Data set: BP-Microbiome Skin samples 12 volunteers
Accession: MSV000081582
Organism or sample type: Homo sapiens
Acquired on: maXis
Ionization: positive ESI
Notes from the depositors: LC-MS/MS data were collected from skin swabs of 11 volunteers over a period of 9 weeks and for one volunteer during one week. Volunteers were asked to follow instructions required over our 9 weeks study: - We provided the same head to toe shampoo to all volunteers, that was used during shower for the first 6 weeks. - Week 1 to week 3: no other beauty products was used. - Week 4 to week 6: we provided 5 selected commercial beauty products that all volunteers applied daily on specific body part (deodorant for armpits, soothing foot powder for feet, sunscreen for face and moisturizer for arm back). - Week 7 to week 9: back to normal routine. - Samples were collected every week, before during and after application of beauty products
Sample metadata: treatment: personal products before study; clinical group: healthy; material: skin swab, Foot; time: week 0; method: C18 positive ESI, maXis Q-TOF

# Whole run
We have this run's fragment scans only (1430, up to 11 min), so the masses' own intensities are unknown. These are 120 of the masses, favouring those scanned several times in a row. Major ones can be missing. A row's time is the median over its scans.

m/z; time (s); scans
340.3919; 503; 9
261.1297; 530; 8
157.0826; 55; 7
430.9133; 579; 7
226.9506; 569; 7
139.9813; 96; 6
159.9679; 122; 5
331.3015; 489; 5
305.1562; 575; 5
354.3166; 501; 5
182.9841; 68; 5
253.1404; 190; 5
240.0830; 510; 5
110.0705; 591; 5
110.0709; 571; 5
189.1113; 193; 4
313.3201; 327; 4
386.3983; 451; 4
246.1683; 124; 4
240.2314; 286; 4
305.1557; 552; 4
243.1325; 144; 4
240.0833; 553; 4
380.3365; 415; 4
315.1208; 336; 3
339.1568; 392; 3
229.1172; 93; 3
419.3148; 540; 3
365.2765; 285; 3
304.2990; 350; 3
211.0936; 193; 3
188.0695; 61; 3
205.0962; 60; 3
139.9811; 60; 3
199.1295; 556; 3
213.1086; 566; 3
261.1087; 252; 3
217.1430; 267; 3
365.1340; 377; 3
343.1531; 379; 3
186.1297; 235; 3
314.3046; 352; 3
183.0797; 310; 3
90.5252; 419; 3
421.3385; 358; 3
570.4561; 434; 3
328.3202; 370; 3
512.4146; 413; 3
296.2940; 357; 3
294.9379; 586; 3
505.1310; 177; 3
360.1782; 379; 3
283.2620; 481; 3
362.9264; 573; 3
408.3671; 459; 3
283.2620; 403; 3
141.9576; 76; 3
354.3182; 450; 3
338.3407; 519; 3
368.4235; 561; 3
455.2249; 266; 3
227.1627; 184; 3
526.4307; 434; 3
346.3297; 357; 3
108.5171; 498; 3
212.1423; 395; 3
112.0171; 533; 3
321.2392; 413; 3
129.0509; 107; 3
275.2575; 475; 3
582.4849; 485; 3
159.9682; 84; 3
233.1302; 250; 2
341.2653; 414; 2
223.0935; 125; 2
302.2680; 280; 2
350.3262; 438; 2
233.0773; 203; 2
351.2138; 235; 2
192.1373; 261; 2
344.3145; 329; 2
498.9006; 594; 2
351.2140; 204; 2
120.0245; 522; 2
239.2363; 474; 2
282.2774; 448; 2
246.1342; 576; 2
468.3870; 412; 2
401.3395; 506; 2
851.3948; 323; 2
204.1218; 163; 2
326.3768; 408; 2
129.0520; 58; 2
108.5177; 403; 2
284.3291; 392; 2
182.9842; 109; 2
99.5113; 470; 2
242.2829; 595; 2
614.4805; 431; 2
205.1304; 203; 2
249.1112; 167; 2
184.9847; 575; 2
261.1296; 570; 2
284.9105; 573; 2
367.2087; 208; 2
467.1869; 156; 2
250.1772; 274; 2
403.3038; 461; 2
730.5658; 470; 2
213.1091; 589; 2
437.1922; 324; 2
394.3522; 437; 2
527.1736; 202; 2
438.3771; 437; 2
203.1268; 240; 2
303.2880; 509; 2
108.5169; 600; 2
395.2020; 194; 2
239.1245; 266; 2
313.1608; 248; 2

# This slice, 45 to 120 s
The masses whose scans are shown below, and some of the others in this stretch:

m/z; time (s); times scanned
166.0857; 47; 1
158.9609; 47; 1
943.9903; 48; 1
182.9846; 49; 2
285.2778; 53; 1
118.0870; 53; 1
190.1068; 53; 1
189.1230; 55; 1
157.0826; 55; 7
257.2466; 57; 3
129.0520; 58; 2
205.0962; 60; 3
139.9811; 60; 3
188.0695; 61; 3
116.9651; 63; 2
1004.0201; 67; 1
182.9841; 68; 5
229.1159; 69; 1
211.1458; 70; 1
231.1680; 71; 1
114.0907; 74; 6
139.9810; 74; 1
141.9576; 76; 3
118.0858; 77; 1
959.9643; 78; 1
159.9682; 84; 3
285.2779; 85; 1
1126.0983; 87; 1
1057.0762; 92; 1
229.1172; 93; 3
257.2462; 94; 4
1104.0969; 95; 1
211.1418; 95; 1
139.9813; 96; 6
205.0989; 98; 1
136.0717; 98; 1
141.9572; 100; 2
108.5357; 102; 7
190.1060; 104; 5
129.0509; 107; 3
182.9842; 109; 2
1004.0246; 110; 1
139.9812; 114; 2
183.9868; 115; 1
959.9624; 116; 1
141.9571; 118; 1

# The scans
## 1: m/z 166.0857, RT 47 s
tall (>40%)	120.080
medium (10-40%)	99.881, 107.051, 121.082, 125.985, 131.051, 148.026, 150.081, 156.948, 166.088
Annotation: Likely formula C9H11NO2 ([M+H]+, ion C9H12NO2+).

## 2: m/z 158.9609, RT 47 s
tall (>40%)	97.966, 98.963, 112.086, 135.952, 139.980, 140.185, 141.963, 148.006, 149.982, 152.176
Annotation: Ion formula probably CH5O5P2+. Another ion of the same compound would help confirm this. Some main peaks are unassigned, so the spectrum may be mixed.

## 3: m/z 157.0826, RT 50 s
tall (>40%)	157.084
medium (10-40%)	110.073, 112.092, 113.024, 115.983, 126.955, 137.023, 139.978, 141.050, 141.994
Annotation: Unknown.

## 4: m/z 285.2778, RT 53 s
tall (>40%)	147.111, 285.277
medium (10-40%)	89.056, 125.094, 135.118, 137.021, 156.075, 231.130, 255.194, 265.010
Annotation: Ion formula probably C18H37O2+. A better scan would help confirm this. Some main peaks are unassigned, so the spectrum may be mixed.

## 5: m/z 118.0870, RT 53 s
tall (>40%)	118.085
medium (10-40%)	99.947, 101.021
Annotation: Ion formula probably C5H12NO2+. A better scan would help confirm this.

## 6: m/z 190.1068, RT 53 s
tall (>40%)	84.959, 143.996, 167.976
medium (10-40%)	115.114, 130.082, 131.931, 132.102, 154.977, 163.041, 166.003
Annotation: Ion formula probably C8H16NO4+. The call may need more than this one scan. Some main peaks are unassigned, so the spectrum may be mixed.

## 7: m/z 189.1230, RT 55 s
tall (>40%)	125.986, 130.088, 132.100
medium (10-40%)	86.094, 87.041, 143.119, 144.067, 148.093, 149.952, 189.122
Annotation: Likely formula C8H16N2O3 ([M+H]+, ion C8H17N2O3+). Some main peaks are unassigned, so the spectrum may be mixed.

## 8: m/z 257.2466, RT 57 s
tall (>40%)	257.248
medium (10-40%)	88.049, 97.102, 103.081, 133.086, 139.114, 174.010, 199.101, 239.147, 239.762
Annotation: Ion formula probably C16H33O2+. A better scan would help confirm this. Some main peaks are unassigned, so the spectrum may be mixed.

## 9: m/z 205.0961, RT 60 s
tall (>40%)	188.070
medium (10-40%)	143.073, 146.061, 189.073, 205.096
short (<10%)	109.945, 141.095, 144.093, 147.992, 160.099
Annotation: Composition C11H13N2O2+; not identified further.
Possible structures for C11H12N2O2 [M+H]+ (probability):
  Tryptophan, NC(Cc1c[nH]c2ccccc12)C(=O)O (0.12)
  none of these (0.88)
Assigned peaks:
  m/z 146.061 C9H8NO+
  m/z 188.070 C11H10NO2+
  m/z 205.096 C11H13N2O2+ (precursor)

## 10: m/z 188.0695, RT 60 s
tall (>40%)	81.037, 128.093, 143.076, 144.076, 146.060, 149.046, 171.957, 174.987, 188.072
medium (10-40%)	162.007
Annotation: Losses from the precursor: C2H2O to 146.060.

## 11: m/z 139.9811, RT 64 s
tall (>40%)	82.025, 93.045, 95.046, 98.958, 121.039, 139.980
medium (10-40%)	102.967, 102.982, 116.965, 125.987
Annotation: Reads as inorganic or metal-containing ion. A better scan would help confirm this.

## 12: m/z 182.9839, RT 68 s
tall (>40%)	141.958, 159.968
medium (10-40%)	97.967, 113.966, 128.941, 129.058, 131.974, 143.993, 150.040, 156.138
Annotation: Reads as inorganic or metal-containing ion. A better scan would help confirm this.

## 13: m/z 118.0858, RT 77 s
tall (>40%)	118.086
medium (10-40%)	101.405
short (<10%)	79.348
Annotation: Ion formula probably C5H12NO2+. A better scan would help confirm this.

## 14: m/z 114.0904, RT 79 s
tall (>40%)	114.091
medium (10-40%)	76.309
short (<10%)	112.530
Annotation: Composition C6H12NO+; not identified further. A better scan would help confirm this.

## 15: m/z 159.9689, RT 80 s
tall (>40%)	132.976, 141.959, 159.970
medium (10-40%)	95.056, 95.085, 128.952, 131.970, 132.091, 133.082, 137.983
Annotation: Ion formula probably C4H2NO4S+. A better scan would help confirm this. Some main peaks are unassigned, so the spectrum may be mixed.

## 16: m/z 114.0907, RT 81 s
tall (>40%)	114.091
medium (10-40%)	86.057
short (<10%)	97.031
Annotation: Composition C6H12NO+; not identified further. A better scan would help confirm this.

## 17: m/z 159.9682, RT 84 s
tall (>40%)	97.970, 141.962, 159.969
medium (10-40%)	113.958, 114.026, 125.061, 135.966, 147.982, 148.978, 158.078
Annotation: Reads as inorganic or metal-containing ion. A better scan would help confirm this.

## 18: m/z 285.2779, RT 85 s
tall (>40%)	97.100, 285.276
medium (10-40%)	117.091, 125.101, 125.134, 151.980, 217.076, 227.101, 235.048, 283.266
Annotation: Ion formula probably C18H37O2+. Some main peaks are unassigned, so the spectrum may be mixed.

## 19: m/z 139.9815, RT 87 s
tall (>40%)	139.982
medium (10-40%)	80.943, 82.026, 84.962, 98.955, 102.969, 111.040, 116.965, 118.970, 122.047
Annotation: Reads as inorganic or metal-containing ion. A better scan would help confirm this.

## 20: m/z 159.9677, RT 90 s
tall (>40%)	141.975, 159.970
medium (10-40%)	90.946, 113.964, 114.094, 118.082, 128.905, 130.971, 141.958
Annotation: Reads as inorganic or metal-containing ion. A better scan would help confirm this.

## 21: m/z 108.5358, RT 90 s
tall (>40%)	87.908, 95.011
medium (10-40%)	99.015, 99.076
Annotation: Reads as inorganic or metal-containing ion. A better scan would help confirm this.

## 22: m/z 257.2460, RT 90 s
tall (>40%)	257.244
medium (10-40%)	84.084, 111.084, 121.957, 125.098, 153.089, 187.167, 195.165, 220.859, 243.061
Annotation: No confident match or formula.

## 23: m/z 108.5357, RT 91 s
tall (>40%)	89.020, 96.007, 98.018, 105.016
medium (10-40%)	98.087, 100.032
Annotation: Reads as inorganic or metal-containing ion. A better scan would help confirm this.

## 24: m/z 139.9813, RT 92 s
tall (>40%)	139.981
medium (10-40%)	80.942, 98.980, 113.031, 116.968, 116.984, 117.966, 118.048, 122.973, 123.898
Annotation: Reads as inorganic or metal-containing ion. A better scan would help confirm this.

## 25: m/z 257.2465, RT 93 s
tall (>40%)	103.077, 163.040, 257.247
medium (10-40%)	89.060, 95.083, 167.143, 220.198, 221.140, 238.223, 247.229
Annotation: Ion formula probably C16H33O2+. A better scan would help confirm this. Some main peaks are unassigned, so the spectrum may be mixed.

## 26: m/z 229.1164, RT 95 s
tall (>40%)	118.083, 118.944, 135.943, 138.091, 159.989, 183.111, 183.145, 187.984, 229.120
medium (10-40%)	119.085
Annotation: Composition C10H17N2O4+; not identified further. A better scan would help confirm this. Some main peaks are unassigned, so the spectrum may be mixed.

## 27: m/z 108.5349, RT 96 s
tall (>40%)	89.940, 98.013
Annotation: Reads as inorganic or metal-containing ion. A better scan would help confirm this.

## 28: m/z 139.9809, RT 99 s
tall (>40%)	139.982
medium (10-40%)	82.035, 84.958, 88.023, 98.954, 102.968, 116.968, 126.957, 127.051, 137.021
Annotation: Reads as inorganic or metal-containing ion. A better scan would help confirm this.

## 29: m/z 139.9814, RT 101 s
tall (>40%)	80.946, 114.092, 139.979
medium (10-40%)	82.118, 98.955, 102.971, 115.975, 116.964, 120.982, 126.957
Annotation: Reads as inorganic or metal-containing ion. A better scan would help confirm this.

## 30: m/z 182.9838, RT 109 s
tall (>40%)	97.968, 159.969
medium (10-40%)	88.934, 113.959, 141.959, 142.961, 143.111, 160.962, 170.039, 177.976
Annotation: Reads as inorganic or metal-containing ion.

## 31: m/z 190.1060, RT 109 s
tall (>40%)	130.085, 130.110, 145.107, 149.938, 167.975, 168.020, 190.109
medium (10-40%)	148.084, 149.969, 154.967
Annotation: Ion formula probably C8H16NO4+. A better scan would help confirm this. Some main peaks are unassigned, so the spectrum may be mixed.

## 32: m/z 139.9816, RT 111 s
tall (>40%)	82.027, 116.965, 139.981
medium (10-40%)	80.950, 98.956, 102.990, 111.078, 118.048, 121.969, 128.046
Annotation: Reads as inorganic or metal-containing ion. A better scan would help confirm this.

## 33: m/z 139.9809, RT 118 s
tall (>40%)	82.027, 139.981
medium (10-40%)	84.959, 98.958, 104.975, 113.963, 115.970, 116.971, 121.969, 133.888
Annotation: Reads as inorganic or metal-containing ion. A better scan would help confirm this.

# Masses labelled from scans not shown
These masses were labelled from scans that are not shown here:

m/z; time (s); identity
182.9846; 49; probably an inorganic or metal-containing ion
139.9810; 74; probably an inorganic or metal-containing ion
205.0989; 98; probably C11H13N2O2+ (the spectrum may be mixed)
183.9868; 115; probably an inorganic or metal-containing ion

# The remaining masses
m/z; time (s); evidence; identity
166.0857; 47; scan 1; probably C9H11NO2 [M+H]+
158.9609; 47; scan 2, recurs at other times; tentatively CH5O5P2+ (the spectrum may be mixed) (perhaps background, or a peak's tail)
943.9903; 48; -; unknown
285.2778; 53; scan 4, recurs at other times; tentatively C18H37O2+ (the spectrum may be mixed) (perhaps background, or a peak's tail)
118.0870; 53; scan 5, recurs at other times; tentatively C5H12NO2+ (perhaps background, or a peak's tail)
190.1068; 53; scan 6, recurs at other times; tentatively C8H16NO4+ (the spectrum may be mixed) (perhaps background, or a peak's tail)
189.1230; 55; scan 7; probably C8H16N2O3 [M+H]+ (the spectrum may be mixed)
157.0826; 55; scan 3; unknown
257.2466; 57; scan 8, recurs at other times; tentatively C16H33O2+ (the spectrum may be mixed) (perhaps background, or a peak's tail)
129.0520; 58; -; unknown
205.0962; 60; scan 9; C11H13N2O2+
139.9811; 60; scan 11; probably an inorganic or metal-containing ion
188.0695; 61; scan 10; unknown
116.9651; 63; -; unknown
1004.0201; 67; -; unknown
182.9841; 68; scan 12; probably an inorganic or metal-containing ion
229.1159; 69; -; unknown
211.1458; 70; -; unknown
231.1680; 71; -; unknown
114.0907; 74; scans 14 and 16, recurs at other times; probably C6H12NO+ (perhaps background, or a peak's tail)
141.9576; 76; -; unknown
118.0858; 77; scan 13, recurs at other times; tentatively C5H12NO2+ (perhaps background, or a peak's tail)
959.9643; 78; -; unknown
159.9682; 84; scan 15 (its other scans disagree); tentatively C4H2NO4S+ (the spectrum may be mixed)
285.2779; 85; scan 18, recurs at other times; tentatively C18H37O2+ (the spectrum may be mixed) (perhaps background, or a peak's tail)
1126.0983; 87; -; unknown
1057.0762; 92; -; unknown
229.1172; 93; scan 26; probably C10H17N2O4+ (the spectrum may be mixed)
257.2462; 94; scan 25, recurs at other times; tentatively C16H33O2+ (the spectrum may be mixed) (perhaps background, or a peak's tail)
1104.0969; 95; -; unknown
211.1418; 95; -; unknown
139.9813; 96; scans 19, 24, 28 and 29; probably an inorganic or metal-containing ion
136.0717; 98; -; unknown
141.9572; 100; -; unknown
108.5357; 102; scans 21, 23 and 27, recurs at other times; probably an inorganic or metal-containing ion (perhaps background, or a peak's tail)
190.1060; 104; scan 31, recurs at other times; tentatively C8H16NO4+ (the spectrum may be mixed) (perhaps background, or a peak's tail)
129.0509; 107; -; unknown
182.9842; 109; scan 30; probably an inorganic or metal-containing ion
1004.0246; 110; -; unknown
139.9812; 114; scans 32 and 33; probably an inorganic or metal-containing ion
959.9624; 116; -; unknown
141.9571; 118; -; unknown